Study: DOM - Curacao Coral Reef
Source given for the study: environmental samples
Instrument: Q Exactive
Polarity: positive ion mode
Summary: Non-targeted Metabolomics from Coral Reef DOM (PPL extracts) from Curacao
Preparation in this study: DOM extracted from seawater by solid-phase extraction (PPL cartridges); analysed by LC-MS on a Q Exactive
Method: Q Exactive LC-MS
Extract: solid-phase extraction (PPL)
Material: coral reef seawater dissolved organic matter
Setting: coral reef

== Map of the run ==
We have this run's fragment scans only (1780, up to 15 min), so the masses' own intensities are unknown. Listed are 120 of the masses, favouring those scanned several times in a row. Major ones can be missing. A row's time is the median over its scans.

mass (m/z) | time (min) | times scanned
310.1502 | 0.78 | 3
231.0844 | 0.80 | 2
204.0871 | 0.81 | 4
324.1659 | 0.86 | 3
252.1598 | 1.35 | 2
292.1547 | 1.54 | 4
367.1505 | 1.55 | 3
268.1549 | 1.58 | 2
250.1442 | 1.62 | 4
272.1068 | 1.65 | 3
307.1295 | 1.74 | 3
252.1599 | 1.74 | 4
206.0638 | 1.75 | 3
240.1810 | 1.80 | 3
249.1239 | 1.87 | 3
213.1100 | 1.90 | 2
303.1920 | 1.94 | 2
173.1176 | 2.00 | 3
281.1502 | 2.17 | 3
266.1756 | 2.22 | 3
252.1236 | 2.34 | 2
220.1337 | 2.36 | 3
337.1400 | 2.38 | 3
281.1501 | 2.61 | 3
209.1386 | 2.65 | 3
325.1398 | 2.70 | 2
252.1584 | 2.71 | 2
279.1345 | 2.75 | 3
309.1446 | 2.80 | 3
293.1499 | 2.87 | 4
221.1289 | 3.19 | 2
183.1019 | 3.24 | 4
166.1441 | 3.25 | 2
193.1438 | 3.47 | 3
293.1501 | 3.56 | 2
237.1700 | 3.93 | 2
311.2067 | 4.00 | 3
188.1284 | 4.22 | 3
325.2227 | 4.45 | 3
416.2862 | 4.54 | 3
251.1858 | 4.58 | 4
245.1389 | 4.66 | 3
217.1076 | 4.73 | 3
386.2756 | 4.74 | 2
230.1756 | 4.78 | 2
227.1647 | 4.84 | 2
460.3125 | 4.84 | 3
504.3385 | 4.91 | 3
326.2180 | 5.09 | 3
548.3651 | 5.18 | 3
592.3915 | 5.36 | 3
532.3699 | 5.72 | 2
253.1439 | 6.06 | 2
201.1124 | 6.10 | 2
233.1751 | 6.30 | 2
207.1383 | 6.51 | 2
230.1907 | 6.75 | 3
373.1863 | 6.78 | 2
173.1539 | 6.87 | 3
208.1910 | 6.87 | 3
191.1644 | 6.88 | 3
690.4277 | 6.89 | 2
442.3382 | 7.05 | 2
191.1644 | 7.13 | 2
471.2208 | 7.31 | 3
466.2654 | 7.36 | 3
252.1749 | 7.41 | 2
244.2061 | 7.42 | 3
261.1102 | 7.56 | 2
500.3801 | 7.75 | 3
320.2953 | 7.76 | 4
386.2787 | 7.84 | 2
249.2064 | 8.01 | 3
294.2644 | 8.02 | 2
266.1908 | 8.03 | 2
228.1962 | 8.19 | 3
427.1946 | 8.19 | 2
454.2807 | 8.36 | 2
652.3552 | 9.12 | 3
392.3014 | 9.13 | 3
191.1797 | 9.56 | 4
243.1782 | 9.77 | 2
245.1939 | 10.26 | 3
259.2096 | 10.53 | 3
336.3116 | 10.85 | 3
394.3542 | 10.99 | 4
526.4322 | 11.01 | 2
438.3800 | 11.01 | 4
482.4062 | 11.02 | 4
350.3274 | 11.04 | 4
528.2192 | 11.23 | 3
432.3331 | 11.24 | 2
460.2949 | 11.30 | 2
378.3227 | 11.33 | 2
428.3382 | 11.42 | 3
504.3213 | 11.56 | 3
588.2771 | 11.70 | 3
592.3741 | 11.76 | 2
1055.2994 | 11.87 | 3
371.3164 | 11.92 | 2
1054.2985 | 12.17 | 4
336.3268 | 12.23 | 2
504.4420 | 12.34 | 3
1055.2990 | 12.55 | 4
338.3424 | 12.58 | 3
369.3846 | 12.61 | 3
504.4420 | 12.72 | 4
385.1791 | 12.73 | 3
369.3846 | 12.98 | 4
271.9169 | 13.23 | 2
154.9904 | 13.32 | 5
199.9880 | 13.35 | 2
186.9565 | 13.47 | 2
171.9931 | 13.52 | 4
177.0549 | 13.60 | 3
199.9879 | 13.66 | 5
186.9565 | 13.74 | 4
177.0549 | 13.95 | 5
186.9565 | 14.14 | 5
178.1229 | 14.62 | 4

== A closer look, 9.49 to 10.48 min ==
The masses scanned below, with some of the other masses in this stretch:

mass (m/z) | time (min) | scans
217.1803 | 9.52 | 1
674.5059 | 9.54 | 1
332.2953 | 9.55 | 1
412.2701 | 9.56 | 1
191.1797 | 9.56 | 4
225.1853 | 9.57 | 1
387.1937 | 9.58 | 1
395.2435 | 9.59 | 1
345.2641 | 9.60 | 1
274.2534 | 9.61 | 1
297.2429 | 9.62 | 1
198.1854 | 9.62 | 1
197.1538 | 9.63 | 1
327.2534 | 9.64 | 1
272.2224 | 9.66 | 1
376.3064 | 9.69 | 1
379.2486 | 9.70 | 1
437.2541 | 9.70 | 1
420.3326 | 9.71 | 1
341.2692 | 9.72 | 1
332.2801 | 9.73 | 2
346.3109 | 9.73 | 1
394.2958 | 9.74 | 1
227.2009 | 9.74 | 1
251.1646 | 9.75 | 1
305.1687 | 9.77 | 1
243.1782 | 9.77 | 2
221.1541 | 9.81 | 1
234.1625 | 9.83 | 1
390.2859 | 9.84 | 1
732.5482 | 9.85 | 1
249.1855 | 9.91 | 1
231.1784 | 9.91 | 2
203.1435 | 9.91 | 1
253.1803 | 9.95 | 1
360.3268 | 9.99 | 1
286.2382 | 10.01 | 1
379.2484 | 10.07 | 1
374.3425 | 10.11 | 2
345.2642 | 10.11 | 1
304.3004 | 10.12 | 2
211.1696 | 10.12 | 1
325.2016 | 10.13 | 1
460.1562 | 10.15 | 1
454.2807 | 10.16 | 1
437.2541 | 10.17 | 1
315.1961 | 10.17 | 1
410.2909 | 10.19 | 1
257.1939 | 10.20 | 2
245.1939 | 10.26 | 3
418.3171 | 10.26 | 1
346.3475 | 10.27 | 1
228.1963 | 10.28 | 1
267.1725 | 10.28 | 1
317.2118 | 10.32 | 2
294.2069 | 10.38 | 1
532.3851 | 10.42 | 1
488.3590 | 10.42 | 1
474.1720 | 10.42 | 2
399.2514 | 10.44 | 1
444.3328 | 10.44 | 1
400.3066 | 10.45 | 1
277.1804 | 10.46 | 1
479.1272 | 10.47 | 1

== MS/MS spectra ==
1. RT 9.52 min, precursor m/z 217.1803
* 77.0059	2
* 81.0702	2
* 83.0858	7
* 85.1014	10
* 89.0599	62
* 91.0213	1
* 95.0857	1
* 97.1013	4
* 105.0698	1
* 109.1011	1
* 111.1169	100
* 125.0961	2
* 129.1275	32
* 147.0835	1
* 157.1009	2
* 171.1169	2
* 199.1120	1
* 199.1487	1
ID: Ion C12H25O3+, likely [M+H]+ of C12H24O3; structure open.
Fragment ions: 83.0858 C6H11+ (C6H14O3 lost); 85.1014 C6H13+ (C6H12O3 lost); 97.1013 C7H13+ (C5H12O3 lost); 111.1169 C8H15+ (C4H10O3 lost); 129.1275 C8H17O+ (C4H8O2 lost)

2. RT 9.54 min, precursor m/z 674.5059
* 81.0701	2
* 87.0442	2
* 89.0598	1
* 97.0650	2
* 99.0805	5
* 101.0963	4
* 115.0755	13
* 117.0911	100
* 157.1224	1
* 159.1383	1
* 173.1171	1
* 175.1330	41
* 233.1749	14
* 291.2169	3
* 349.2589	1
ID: Likely PPG (11), CC(O)COC(C)COC(C)COC(C)COC(C)COC(C)COC(C)COC(C)COC(C)COC(C)COC(C)CO (C33H68O12, [M+NH4]+).
Fragment ions: 99.0805 C6H11O+; 115.0755 C6H11O2+; 117.0911 C6H13O2+; 175.1330 C9H19O3+; 233.1749 C12H25O4+
Ranked candidates for C33H68O12 [M+NH4]+: 0.71 PPG (11), CC(O)COC(C)COC(C)COC(C)COC(C)COC(C)COC(C)COC(C)COC(C)COC(C)COC(C)CO; 0.29 not listed

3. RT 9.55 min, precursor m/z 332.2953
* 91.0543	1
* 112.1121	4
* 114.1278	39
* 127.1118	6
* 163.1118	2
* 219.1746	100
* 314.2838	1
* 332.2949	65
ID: Composition C22H38NO+; not identified further.
Fragment ions: 112.1121 C7H14N+; 114.1278 C7H16N+; 127.1118 C8H15O+; 219.1746 C15H23O+ (C7H15N lost); 332.2949 C22H38NO+ precursor

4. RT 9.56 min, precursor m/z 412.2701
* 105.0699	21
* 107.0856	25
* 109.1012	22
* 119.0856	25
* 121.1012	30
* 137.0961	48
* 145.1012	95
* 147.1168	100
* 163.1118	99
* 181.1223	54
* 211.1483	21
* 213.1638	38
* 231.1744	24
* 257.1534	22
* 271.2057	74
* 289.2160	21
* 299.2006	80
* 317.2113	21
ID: Ion C22H38NO6+, likely [M+NH4]+ of C22H34O6; structure open.
Fragment ions: 105.0699 C8H9+; 107.0856 C8H11+; 109.1012 C8H13+; 119.0856 C9H11+; 121.1012 C9H13+; 137.0961 C9H13O+; 145.1012 C11H13+; 147.1168 C11H15+; 163.1118 C11H15O+; 181.1223 C11H17O2+; 211.1483 C16H19+; 213.1638 C16H21+; 231.1744 C16H23O+ (C6H15NO5 lost); 271.2057 C19H27O+; 289.2160 C19H29O2+ (C3H9NO4 lost); 299.2006 C20H27O2+; 317.2113 C20H29O3+

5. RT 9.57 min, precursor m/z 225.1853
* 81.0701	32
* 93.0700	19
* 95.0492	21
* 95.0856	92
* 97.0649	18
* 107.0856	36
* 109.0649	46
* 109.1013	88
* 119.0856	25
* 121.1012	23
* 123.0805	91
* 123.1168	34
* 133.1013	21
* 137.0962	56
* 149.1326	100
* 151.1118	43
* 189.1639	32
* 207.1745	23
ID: Composition C14H25O2+; not identified further.
Fragment ions: 81.0701 C6H9+ (C8H16O2 lost); 93.0700 C7H9+ (C7H16O2 lost); 95.0492 C6H7O+ (C8H18O lost); 95.0856 C7H11+ (C7H14O2 lost); 97.0649 C6H9O+ (C8H16O lost); 107.0856 C8H11+ (C6H14O2 lost); 109.0649 C7H9O+ (C7H16O lost); 109.1013 C8H13+ (C6H12O2 lost); 119.0856 C9H11+; 121.1012 C9H13+ (C5H12O2 lost); 123.0805 C8H11O+ (C6H14O lost); 123.1168 C9H15+ (C5H10O2 lost); 137.0962 C9H13O+ (C5H12O lost); 149.1326 C11H17+ (C3H8O2 lost); 151.1118 C10H15O+ (C4H10O lost); 189.1639 C14H21+ (2 H2O lost); 207.1745 C14H23O+ (H2O lost)

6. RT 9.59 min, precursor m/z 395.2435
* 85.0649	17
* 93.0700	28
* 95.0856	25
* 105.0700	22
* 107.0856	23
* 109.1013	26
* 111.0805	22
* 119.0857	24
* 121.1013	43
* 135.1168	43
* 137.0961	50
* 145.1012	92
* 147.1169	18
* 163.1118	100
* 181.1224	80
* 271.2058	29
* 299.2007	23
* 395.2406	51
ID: Comes out with scan 4, and the two masses fit one molecule, C22H34O6, as [M+NH4]+ there and [M+H]+ here. From this scan alone: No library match. Ranked ion formulas (unconfirmed): C22H35O6+ 0.89. Assuming C22H35O6+: assigned product ions: 299.2007 C20H27O2+, 271.2058 C19H27O+, 181.1224 C11H17O2+, 163.1118 C11H15O+, 147.1169 C11H15+, 145.1012 C11H13+, 137.0961 C9H13O+, 135.1168 C10H15+, 121.1013 C9H13+, 119.0857 C9H11+, 111.0805 C7H11O+, 109.1013 C8H13+, 107.0856 C8H11+, 105.0700 C8H9+, 95.0856 C7H11+, 93.0700 C7H9+, 85.0649 C5H9O+.

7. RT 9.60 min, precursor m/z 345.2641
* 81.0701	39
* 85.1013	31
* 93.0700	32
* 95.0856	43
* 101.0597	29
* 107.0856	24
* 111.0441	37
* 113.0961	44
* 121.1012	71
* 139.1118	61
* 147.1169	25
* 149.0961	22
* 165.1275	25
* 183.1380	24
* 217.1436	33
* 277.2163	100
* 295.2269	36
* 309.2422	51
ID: Tentatively the lipid FA 18:1;O3 methyl ester (C19H36O5, [M+H]+).
Fragment ions: 81.0701 C6H9+; 85.1013 C6H13+; 93.0700 C7H9+; 95.0856 C7H11+; 101.0597 C5H9O2+; 107.0856 C8H11+; 111.0441 C6H7O2+; 113.0961 C7H13O+; 121.1012 C9H13+; 139.1118 C9H15O+; 147.1169 C11H15+; 149.0961 C10H13O+; 165.1275 C11H17O+; 183.1380 C11H19O2+ (C8H18O3 lost); 217.1436 C11H21O4+ (C8H16O lost); 277.2163 C18H29O2+; 295.2269 C18H31O3+; 309.2422 C19H33O3+ (2 H2O lost)

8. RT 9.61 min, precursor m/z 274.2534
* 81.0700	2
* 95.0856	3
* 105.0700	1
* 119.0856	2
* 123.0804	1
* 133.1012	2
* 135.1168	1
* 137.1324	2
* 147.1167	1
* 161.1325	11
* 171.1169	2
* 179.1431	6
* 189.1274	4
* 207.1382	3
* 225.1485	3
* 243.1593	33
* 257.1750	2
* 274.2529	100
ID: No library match. Formula: undetermined. Low-mass fragments fit 161.1325 C12H17+, 133.1012 C10H13+, 119.0856 C9H11+, 95.0856 C7H11+.

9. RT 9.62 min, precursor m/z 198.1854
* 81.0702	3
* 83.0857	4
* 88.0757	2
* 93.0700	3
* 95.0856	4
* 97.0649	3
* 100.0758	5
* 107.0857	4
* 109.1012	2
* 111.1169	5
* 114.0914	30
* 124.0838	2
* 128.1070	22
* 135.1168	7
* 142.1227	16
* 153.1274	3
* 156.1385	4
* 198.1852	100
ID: Tentatively the lipid FA 10:1 amide of dimethylamine (C12H23NO, [M+H]+).
Fragment ions: 81.0702 C6H9+ (C6H15NO lost); 83.0857 C6H11+ (C6H13NO lost); 88.0757 C4H10NO+ (C8H14 lost); 93.0700 C7H9+; 95.0856 C7H11+ (C5H13NO lost); 97.0649 C6H9O+ (C6H15N lost); 100.0758 C5H10NO+ (C7H14 lost); 107.0857 C8H11+; 109.1012 C8H13+ (C4H11NO lost); 111.1169 C8H15+ (C4H9NO lost); 114.0914 C6H12NO+ (C6H12 lost); 128.1070 C7H14NO+ (C5H10 lost); 135.1168 C10H15+; 142.1227 C8H16NO+ (C4H8 lost); 153.1274 C10H17O+ (C2H7N lost); 156.1385 C9H18NO+ (C3H6 lost); 198.1852 C12H24NO+ precursor

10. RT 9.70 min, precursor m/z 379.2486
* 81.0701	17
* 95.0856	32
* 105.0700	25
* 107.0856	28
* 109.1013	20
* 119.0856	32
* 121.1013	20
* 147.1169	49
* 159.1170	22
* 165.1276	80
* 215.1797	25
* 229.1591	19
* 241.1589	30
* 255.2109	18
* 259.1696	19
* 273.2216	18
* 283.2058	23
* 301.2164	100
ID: Ion C22H35O5+, likely [M+H]+ of C22H34O5; structure open.
Fragment ions: 81.0701 C6H9+; 95.0856 C7H11+; 105.0700 C8H9+; 107.0856 C8H11+; 109.1013 C8H13+; 119.0856 C9H11+; 121.1013 C9H13+; 147.1169 C11H15+; 159.1170 C12H15+; 165.1276 C11H17O+; 215.1797 C16H23+ (C6H12O5 lost); 229.1591 C16H21O+ (C6H14O4 lost); 255.2109 C19H27+ (C3H8O5 lost); 259.1696 C17H23O2+ (C5H12O3 lost); 273.2216 C19H29O+ (C3H6O4 lost); 283.2058 C20H27O+; 301.2164 C20H29O2+ (C2H6O3 lost)

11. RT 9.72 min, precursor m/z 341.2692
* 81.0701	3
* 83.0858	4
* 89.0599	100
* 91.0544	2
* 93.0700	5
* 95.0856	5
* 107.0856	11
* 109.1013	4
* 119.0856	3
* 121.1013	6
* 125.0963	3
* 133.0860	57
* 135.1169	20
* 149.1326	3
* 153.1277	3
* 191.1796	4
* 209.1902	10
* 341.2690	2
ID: Ion C20H37O4+, likely [M+H]+ of C20H36O4; structure open.
Fragment ions: 93.0700 C7H9+; 95.0856 C7H11+; 107.0856 C8H11+; 121.1013 C9H13+; 135.1169 C10H15+; 191.1796 C14H23+ (C6H14O4 lost); 209.1902 C14H25O+ (C6H12O3 lost); 341.2690 C20H37O4+ precursor

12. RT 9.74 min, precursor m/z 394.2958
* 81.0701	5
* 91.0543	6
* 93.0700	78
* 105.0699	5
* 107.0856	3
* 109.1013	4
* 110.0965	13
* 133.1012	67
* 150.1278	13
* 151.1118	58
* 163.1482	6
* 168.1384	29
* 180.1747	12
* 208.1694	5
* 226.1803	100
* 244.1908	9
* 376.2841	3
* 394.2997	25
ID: Composition C23H40NO4+; not identified further. Likely class: Fatty Acyls.
Fragment ions: 81.0701 C6H9+; 91.0543 C7H7+; 93.0700 C7H9+; 105.0699 C8H9+; 110.0965 C7H12N+; 133.1012 C10H13+; 150.1278 C10H16N+; 151.1118 C10H15O+; 163.1482 C12H19+; 168.1384 C10H18NO+; 180.1747 C12H22N+; 208.1694 C13H22NO+ (C10H18O3 lost); 226.1803 C13H24NO2+ (C10H16O2 lost); 244.1908 C13H26NO3+ (C10H14O lost); 394.2997 C23H40NO4+ precursor

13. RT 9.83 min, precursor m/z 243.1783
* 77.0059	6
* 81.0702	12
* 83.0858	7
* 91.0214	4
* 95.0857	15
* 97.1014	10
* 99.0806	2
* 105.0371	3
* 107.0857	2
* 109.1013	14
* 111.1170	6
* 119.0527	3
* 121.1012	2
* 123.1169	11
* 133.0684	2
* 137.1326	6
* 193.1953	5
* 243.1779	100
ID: Composition C14H27OS+; not identified further.
Fragment ions: 77.0059 C2H5OS+ (C12H22 lost); 81.0702 C6H9+ (C8H18OS lost); 83.0858 C6H11+ (C8H16OS lost); 91.0214 C3H7OS+ (C11H20 lost); 95.0857 C7H11+ (C7H16OS lost); 97.1014 C7H13+ (C7H14OS lost); 99.0806 C6H11O+ (C8H16S lost); 105.0371 C4H9OS+ (C10H18 lost); 107.0857 C8H11+; 109.1013 C8H13+ (C6H14OS lost); 111.1170 C8H15+ (C6H12OS lost); 119.0527 C5H11OS+ (C9H16 lost); 121.1012 C9H13+; 123.1169 C9H15+ (C5H12OS lost); 133.0684 C6H13OS+ (C8H14 lost); 137.1326 C10H17+ (C4H10OS lost); 193.1953 C14H25+ (H2OS lost); 243.1779 C14H27OS+ precursor

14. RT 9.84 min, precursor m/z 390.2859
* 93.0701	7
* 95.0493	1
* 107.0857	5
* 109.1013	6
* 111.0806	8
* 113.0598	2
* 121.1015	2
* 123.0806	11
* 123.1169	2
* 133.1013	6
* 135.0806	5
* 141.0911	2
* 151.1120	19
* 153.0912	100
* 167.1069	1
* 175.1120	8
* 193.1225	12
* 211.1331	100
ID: Ion C20H40NO6+, likely [M+NH4]+ of C20H36O6; structure open.
Fragment ions: 93.0701 C7H9+; 107.0857 C8H11+; 109.1013 C8H13+; 111.0806 C7H11O+; 123.0806 C8H11O+; 133.1013 C10H13+; 135.0806 C9H11O+; 151.1120 C10H15O+; 153.0912 C9H13O2+; 175.1120 C12H15O+; 193.1225 C12H17O2+; 211.1331 C12H19O3+

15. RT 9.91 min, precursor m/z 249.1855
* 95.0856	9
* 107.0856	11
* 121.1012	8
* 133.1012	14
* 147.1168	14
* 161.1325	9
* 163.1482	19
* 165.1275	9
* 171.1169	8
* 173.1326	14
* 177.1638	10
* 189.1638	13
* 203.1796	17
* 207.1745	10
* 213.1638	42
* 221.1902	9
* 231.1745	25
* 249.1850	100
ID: Ion C16H25O2+, likely [M+H]+ of C16H24O2; structure open.
Fragment ions: 95.0856 C7H11+ (C9H14O2 lost); 107.0856 C8H11+ (C8H14O2 lost); 121.1012 C9H13+ (C7H12O2 lost); 133.1012 C10H13+ (C6H12O2 lost); 147.1168 C11H15+ (C5H10O2 lost); 161.1325 C12H17+ (C4H8O2 lost); 163.1482 C12H19+ (C4H6O2 lost); 165.1275 C11H17O+ (C5H8O lost); 171.1169 C13H15+; 173.1326 C13H17+ (C3H8O2 lost); 177.1638 C13H21+ (C3H4O2 lost); 189.1638 C14H21+ (C2H4O2 lost); 203.1796 C15H23+ (CH2O2 lost); 207.1745 C14H23O+ (C2H2O lost); 213.1638 C16H21+ (2 H2O lost); 221.1902 C15H25O+ (CO lost); 231.1745 C16H23O+ (H2O lost); 249.1850 C16H25O2+ precursor

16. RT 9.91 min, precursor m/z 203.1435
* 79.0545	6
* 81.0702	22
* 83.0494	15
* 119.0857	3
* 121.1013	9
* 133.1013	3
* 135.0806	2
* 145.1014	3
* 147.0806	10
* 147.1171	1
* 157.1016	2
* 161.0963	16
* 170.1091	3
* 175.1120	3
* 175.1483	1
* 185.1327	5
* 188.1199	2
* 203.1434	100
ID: Composition C14H19O+; not identified further.
Fragment ions: 79.0545 C6H7+ (C8H12O lost); 81.0702 C6H9+ (C8H10O lost); 83.0494 C5H7O+ (C9H12 lost); 119.0857 C9H11+ (C5H8O lost); 121.1013 C9H13+ (C5H6O lost); 133.1013 C10H13+ (C4H6O lost); 135.0806 C9H11O+ (C5H8 lost); 145.1014 C11H13+ (C3H6O lost); 147.0806 C10H11O+ (C4H8 lost); 147.1171 C11H15+ (C3H4O lost); 157.1016 C12H13+ (C2H6O lost); 161.0963 C11H13O+ (C3H6 lost); 170.1091 C13H14+•; 175.1120 C12H15O+ (C2H4 lost); 175.1483 C13H19+ (CO lost); 185.1327 C14H17+ (H2O lost); 203.1434 C14H19O+ precursor

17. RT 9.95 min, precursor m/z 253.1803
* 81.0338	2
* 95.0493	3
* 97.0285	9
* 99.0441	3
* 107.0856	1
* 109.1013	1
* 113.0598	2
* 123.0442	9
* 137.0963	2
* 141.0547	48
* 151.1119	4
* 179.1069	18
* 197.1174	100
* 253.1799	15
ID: Ion C15H25O3+, likely [M+H]+ of C15H24O3; structure open.
Fragment ions: 97.0285 C5H5O2+ (C10H20O lost); 123.0442 C7H7O2+ (C8H18O lost); 141.0547 C7H9O3+ (C8H16 lost); 179.1069 C11H15O2+ (C4H10O lost); 197.1174 C11H17O3+ (C4H8 lost); 253.1799 C15H25O3+ precursor
Ranked candidates for C15H24O3 [M+H]+: 0.09 5,7-ditert-butyl-8-oxabicyclo[3.2.1]octane-3,6-dione, CC(C)(C)C1C(=O)C2(C(C)(C)C)CC(=O)CC1O2; 0.04 CC(C)(C)CC(=O)C=CC=CC(=O)OC(C)(C)C (in silico); 0.87 not listed

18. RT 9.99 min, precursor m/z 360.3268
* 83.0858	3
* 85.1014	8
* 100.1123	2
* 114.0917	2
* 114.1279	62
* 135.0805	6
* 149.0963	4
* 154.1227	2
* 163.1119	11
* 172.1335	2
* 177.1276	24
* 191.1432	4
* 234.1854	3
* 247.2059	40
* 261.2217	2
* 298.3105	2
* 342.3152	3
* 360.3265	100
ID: Ion C24H42NO+, likely [M+H]+ of C24H41NO; structure open.
Fragment ions: 83.0858 C6H11+; 85.1014 C6H13+; 114.1279 C7H16N+; 135.0805 C9H11O+; 149.0963 C10H13O+; 163.1119 C11H15O+ (C13H27N lost); 177.1276 C12H17O+ (C12H25N lost); 191.1432 C13H19O+ (C11H23N lost); 234.1854 C15H24NO+ (C9H18 lost); 247.2059 C17H27O+ (C7H15N lost); 342.3152 C24H40N+ (H2O lost); 360.3265 C24H42NO+ precursor

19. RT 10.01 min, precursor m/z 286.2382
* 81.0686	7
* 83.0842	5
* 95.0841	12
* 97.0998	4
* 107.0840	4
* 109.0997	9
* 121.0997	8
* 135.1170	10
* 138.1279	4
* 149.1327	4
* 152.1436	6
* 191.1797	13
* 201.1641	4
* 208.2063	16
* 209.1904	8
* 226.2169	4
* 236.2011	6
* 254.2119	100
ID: Ion C16H32NO3+, likely [M+H]+ of C16H31NO3; structure open.
Fragment ions: 135.1170 C10H15+; 152.1436 C10H18N+ (C6H14O3 lost); 191.1797 C14H23+; 208.2063 C14H26N+ (C2H6O3 lost); 209.1904 C14H25O+ (C2H7NO2 lost); 236.2011 C15H26NO+; 254.2119 C15H28NO2+ (CH4O lost)

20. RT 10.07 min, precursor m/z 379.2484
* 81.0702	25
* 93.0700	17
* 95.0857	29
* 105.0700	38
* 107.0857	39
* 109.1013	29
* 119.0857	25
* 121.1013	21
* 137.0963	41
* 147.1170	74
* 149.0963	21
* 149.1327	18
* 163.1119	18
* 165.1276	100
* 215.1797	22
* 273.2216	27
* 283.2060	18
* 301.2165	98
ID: Level 3: related to the [M+H]+ ion of Guanacastepene E, CC(=O)OC1C(=O)C2C3OCC4=C3C(C)(CCC4O)CCC2(C)C1C(C)C, with +H2 (+2.0157 Da). That gives C22H34O5 ([M+H]+). The formula is firmer than the structure.
Fragment ions: 81.0702 C6H9+; 93.0700 C7H9+; 95.0857 C7H11+; 105.0700 C8H9+; 107.0857 C8H11+; 109.1013 C8H13+; 119.0857 C9H11+; 121.1013 C9H13+; 137.0963 C9H13O+; 147.1170 C11H15+; 149.0963 C10H13O+; 149.1327 C11H17+; 163.1119 C11H15O+; 165.1276 C11H17O+; 273.2216 C19H29O+ (C3H6O4 lost); 283.2060 C20H27O+; 301.2165 C20H29O2+ (C2H6O3 lost)

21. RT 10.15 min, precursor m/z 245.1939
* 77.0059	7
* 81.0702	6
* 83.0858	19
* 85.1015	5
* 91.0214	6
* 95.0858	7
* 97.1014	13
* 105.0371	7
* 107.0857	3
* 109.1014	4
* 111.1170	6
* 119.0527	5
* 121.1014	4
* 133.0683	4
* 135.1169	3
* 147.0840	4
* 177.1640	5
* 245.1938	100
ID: Ion C14H29OS+, likely [M+H]+ of C14H28OS; structure open.
Fragment ions: 77.0059 C2H5OS+ (C12H24 lost); 81.0702 C6H9+; 83.0858 C6H11+ (C8H18OS lost); 85.1015 C6H13+ (C8H16OS lost); 91.0214 C3H7OS+ (C11H22 lost); 95.0858 C7H11+; 97.1014 C7H13+ (C7H16OS lost); 105.0371 C4H9OS+ (C10H20 lost); 107.0857 C8H11+; 109.1014 C8H13+; 111.1170 C8H15+ (C6H14OS lost); 119.0527 C5H11OS+ (C9H18 lost); 121.1014 C9H13+; 133.0683 C6H13OS+ (C8H16 lost); 147.0840 C7H15OS+ (C7H14 lost); 177.1640 C13H21+; 245.1938 C14H29OS+ precursor

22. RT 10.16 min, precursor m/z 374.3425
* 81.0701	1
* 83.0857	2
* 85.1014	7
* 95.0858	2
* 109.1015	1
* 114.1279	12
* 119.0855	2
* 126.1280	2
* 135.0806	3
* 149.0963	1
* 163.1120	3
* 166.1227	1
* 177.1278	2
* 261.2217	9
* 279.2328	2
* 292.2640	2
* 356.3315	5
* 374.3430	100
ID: Ion C25H44NO+, likely [M+H]+ of C25H43NO; structure open.
Fragment ions: 81.0701 C6H9+; 83.0857 C6H11+; 85.1014 C6H13+; 95.0858 C7H11+; 109.1015 C8H13+; 114.1279 C7H16N+; 119.0855 C9H11+; 126.1280 C8H16N+; 135.0806 C9H11O+; 149.0963 C10H13O+; 163.1120 C11H15O+; 166.1227 C10H16NO+; 177.1278 C12H17O+ (C13H27N lost); 261.2217 C18H29O+ (C7H15N lost); 292.2640 C19H34NO+ (C6H10 lost); 356.3315 C25H42N+ (H2O lost); 374.3430 C25H44NO+ precursor

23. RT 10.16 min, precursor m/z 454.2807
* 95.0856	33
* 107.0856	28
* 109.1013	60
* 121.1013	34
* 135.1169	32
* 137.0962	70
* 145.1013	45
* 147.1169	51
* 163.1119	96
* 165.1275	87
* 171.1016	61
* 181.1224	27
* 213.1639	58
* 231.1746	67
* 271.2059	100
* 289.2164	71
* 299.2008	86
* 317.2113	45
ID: Ion C24H40NO7+, likely [M+NH4]+ of C24H36O7; structure open.
Fragment ions: 95.0856 C7H11+; 107.0856 C8H11+; 109.1013 C8H13+; 121.1013 C9H13+; 135.1169 C10H15+; 137.0962 C9H13O+; 145.1013 C11H13+; 147.1169 C11H15+; 163.1119 C11H15O+; 165.1275 C11H17O+; 171.1016 C9H15O3+; 181.1224 C11H17O2+; 213.1639 C16H21+; 231.1746 C16H23O+; 271.2059 C19H27O+ (C5H13NO6 lost); 289.2164 C19H29O2+ (C5H11NO5 lost); 317.2113 C20H29O3+ (C4H11NO4 lost)

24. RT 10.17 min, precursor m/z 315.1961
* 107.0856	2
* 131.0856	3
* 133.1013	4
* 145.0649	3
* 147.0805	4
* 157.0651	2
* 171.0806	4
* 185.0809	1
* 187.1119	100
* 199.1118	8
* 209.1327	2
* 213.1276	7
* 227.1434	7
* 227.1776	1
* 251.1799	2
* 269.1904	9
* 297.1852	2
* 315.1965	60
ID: 1,4a-dimethyl-9-oxo-7-propan-2-yl-3,4,10,10a-tetrahydro-2H-phenanthrene-1-carboxylic acid, C20H26O3, [M+H]+, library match (level 2). SMILES CC(C)c1ccc2c(c1)C(=O)CC1C(C)(C(=O)O)CCCC21C. Belongs to Lipids and lipid-like molecules / Prenol lipids.
Fragment ions: 131.0856 C10H11+ (C10H16O3 lost); 145.0649 C10H9O+ (C10H18O2 lost); 147.0805 C10H11O+ (C10H16O2 lost); 171.0806 C12H11O+ (C8H16O2 lost); 187.1119 C13H15O+ (C7H12O2 lost); 199.1118 C14H15O+ (C6H12O2 lost); 209.1327 C16H17+ (C4H10O3 lost); 213.1276 C15H17O+ (C5H10O2 lost); 227.1434 C16H19O+ (C4H8O2 lost); 251.1799 C19H23+ (CH2O2 + H2O lost); 269.1904 C19H25O+ (CH2O2 lost); 315.1965 C20H27O3+ precursor

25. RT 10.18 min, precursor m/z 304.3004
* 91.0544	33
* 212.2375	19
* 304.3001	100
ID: Benzododecinium, CCCCCCCCCCCC[N+](C)(C)Cc1ccccc1 or a close isomer (C21H38N, [M]+). Likely class: Benzene and substituted derivatives.
Fragment ions: 91.0544 C7H7+; 212.2375 C14H30N+ (C7H8 lost); 304.3001 C21H38N+ precursor

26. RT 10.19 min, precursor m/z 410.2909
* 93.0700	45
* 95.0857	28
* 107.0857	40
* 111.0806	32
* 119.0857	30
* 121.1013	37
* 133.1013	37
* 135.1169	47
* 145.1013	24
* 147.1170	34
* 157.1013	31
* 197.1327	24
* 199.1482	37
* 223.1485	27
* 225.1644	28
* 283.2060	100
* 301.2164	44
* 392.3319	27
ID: Ion C23H40NO5+, likely [M+NH4]+ of C23H36O5; structure open.
Fragment ions: 93.0700 C7H9+; 95.0857 C7H11+; 107.0857 C8H11+; 111.0806 C7H11O+; 119.0857 C9H11+; 121.1013 C9H13+; 133.1013 C10H13+; 135.1169 C10H15+; 145.1013 C11H13+; 147.1170 C11H15+; 157.1013 C12H13+; 197.1327 C15H17+; 199.1482 C15H19+; 223.1485 C17H19+; 225.1644 C17H21+; 283.2060 C20H27O+; 301.2164 C20H29O2+

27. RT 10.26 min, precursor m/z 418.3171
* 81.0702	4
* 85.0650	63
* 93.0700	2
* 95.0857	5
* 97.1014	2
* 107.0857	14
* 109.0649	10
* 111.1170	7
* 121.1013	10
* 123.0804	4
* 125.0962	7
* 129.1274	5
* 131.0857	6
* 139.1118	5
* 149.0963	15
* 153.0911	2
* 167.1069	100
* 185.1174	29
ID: Ion C22H44NO6+, likely [M+NH4]+ of C22H40O6; structure open.
Fragment ions: 85.0650 C5H9O+; 95.0857 C7H11+; 107.0857 C8H11+; 109.0649 C7H9O+; 111.1170 C8H15+; 121.1013 C9H13+; 123.0804 C8H11O+; 125.0962 C8H13O+; 129.1274 C8H17O+; 131.0857 C10H11+; 139.1118 C9H15O+; 149.0963 C10H13O+; 167.1069 C10H15O2+; 185.1174 C10H17O3+

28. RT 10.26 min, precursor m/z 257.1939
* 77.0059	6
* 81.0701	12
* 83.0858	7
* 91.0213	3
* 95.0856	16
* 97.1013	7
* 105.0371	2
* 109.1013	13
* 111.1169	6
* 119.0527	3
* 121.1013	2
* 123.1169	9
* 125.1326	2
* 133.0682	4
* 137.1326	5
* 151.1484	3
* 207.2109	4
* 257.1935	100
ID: Composition C15H29OS+; not identified further.
Fragment ions: 77.0059 C2H5OS+ (C13H24 lost); 81.0701 C6H9+ (C9H20OS lost); 83.0858 C6H11+ (C9H18OS lost); 91.0213 C3H7OS+ (C12H22 lost); 95.0856 C7H11+ (C8H18OS lost); 97.1013 C7H13+ (C8H16OS lost); 105.0371 C4H9OS+ (C11H20 lost); 109.1013 C8H13+ (C7H16OS lost); 111.1169 C8H15+ (C7H14OS lost); 119.0527 C5H11OS+ (C10H18 lost); 121.1013 C9H13+; 123.1169 C9H15+ (C6H14OS lost); 125.1326 C9H17+ (C6H12OS lost); 133.0682 C6H13OS+ (C9H16 lost); 137.1326 C10H17+ (C5H12OS lost); 151.1484 C11H19+ (C4H10OS lost); 207.2109 C15H27+ (H2OS lost); 257.1935 C15H29OS+ precursor

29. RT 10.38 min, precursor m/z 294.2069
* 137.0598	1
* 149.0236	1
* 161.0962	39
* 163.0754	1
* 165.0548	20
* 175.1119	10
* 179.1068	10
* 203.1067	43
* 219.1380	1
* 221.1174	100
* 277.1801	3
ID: Composition C17H28NO3+; not identified further. Likely class: Benzene and substituted derivatives.
Fragment ions: 161.0962 C11H13O+ (C6H15NO2 lost); 165.0548 C9H9O3+ (C8H19N lost); 175.1119 C12H15O+ (C5H13NO2 lost); 179.1068 C11H15O2+ (C6H13NO lost); 221.1174 C13H17O3+ (C4H11N lost)

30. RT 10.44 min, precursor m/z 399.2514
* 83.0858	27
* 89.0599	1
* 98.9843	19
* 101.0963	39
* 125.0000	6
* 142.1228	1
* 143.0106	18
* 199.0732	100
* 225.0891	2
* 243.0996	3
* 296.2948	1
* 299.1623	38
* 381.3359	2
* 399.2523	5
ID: [M+H]+, C18H39O7P, CCCCOCCOP(=O)(OCCOCCCC)OCCOCCCC, Tri(butoxyethyl)phosphate [level 2]. Belongs to Organic acids and derivatives > Organic phosphoric acids and derivatives.
Fragment ions: 83.0858 C6H11+; 98.9843 H4O4P+; 101.0963 C6H13O+; 125.0000 C2H6O4P+; 143.0106 C2H8O5P+; 199.0732 C6H16O5P+; 225.0891 C8H18O5P+ (C10H22O2 lost); 243.0996 C8H20O6P+ (C10H20O lost); 299.1623 C12H28O6P+ (C6H12O lost); 399.2523 C18H40O7P+ precursor

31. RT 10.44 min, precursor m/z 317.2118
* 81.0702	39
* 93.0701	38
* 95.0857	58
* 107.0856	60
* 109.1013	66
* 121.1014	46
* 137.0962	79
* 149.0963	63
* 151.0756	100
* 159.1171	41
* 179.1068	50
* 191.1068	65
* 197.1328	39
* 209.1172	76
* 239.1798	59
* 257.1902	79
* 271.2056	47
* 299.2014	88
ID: Composition C20H29O3+; not identified further.
Fragment ions: 81.0702 C6H9+; 93.0701 C7H9+; 95.0857 C7H11+; 107.0856 C8H11+; 109.1013 C8H13+; 121.1014 C9H13+ (C11H16O3 lost); 137.0962 C9H13O+ (C11H16O2 lost); 149.0963 C10H13O+ (C10H16O2 lost); 151.0756 C9H11O2+ (C11H18O lost); 159.1171 C12H15+ (C8H14O3 lost); 179.1068 C11H15O2+ (C9H14O lost); 191.1068 C12H15O2+ (C8H14O lost); 197.1328 C15H17+ (C5H12O3 lost); 209.1172 C12H17O3+ (C8H12 lost); 239.1798 C18H23+ (C2H6O3 lost); 257.1902 C18H25O+ (C2H4O2 lost); 271.2056 C19H27O+ (CH2O2 lost); 299.2014 C20H27O2+ (H2O lost)

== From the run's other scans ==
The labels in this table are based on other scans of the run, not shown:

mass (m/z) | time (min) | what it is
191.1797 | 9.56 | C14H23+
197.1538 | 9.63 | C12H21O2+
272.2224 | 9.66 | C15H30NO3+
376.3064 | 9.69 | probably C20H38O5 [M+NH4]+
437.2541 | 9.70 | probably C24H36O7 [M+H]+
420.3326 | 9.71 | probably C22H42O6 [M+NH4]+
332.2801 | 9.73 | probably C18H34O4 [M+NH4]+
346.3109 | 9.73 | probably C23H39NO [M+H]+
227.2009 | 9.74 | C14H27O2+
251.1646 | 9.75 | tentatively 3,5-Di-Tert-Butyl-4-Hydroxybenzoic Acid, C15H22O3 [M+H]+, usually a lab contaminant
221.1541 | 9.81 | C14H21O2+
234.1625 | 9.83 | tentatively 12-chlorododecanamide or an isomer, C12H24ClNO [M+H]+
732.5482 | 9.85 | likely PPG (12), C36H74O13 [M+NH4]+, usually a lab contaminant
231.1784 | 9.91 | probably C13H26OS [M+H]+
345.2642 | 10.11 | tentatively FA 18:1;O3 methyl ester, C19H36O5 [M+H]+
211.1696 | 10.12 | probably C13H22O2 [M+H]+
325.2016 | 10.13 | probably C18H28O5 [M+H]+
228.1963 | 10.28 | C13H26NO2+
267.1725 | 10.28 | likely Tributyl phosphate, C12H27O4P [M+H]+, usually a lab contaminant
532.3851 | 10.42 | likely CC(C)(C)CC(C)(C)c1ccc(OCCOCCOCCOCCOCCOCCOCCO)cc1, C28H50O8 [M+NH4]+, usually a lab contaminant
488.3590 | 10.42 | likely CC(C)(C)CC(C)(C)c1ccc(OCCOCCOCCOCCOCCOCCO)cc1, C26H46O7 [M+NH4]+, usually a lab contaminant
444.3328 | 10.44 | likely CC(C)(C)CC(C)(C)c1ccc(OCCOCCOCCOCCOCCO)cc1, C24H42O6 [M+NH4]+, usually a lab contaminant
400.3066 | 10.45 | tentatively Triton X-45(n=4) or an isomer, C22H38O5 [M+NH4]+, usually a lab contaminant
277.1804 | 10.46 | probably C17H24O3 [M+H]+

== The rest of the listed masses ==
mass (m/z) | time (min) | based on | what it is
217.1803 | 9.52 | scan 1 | probably C12H24O3 [M+H]+
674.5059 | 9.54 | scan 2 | likely PPG (11), C33H68O12 [M+NH4]+, usually a lab contaminant
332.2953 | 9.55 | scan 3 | C22H38NO+
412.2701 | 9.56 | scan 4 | probably C22H34O6 [M+NH4]+
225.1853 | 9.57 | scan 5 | C14H25O2+
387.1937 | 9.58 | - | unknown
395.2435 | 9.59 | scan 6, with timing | probably [M+H]+ of the molecule that gives 412.2701 (C22H34O6)
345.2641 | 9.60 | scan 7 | tentatively FA 18:1;O3 methyl ester, C19H36O5 [M+H]+
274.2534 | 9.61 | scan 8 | unknown
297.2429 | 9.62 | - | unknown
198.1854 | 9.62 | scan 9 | tentatively FA 10:1 amide of dimethylamine, C12H23NO [M+H]+, usually a lab contaminant
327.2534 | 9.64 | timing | probably [M+H-H2O]+ of the molecule that gives 345.2641 (tentatively FA 18:1;O3 methyl ester)
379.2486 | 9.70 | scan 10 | probably C22H34O5 [M+H]+
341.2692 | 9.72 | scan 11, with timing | probably [M+H-H2O]+ of the molecule that gives 376.3064 (C20H38O5)
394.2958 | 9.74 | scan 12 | C23H40NO4+
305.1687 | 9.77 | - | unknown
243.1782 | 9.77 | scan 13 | C14H27OS+
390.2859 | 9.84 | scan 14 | probably C20H36O6 [M+NH4]+
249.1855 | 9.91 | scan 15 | probably C16H24O2 [M+H]+
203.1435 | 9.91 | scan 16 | C14H19O+
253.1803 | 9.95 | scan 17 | probably C15H24O3 [M+H]+
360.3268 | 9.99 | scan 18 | probably C24H41NO [M+H]+
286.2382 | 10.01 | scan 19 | probably C16H31NO3 [M+H]+
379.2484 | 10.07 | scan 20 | probably C22H34O5 [M+H]+
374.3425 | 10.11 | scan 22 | probably C25H43NO [M+H]+
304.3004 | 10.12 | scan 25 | Benzododecinium or an isomer, C21H38N [M]+, usually a lab contaminant
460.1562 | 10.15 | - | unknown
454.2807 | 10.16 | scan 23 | probably C24H36O7 [M+NH4]+
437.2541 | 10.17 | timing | probably [M+H]+ of the molecule that gives 454.2807 (C24H36O7)
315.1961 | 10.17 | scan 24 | putatively 1,4a-dimethyl-9-oxo-7-propan-2-yl-3,4,10,10a-tetrahydro-2H-phenanthrene-1-carboxylic acid, C20H26O3 [M+H]+
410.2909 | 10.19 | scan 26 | probably C23H36O5 [M+NH4]+
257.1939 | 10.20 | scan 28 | C15H29OS+
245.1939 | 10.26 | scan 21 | probably C14H28OS [M+H]+
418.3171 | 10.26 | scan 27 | probably C22H40O6 [M+NH4]+
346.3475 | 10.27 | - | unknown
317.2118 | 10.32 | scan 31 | C20H29O3+
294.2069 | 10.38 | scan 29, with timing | probably [M+NH4]+ of the molecule that gives 277.1804 (C17H24O3)
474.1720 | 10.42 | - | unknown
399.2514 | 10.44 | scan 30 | putatively Tri(butoxyethyl)phosphate, C18H39O7P [M+H]+, usually a lab contaminant
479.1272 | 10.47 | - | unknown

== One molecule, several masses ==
- At 9.56 min, 2 masses probably come from one molecule, C22H34O6: 412.2701 [M+NH4]+ and 395.2435 [M+H]+.
- At 9.60 min, 2 masses probably come from one molecule, tentatively FA 18:1;O3 methyl ester (C19H36O5): 345.2641 [M+H]+ and 327.2534 [M+H-H2O]+.
- At 9.69 min, 2 masses probably come from one molecule, C20H38O5: 376.3064 [M+NH4]+ and 341.2692 [M+H-H2O]+.
- At 10.16 min, 2 masses probably come from one molecule, C24H36O7: 454.2807 [M+NH4]+ and 437.2541 [M+H]+.
- At 10.46 min, 2 masses probably come from one molecule, C17H24O3: 277.1804 [M+H]+ and 294.2069 [M+NH4]+.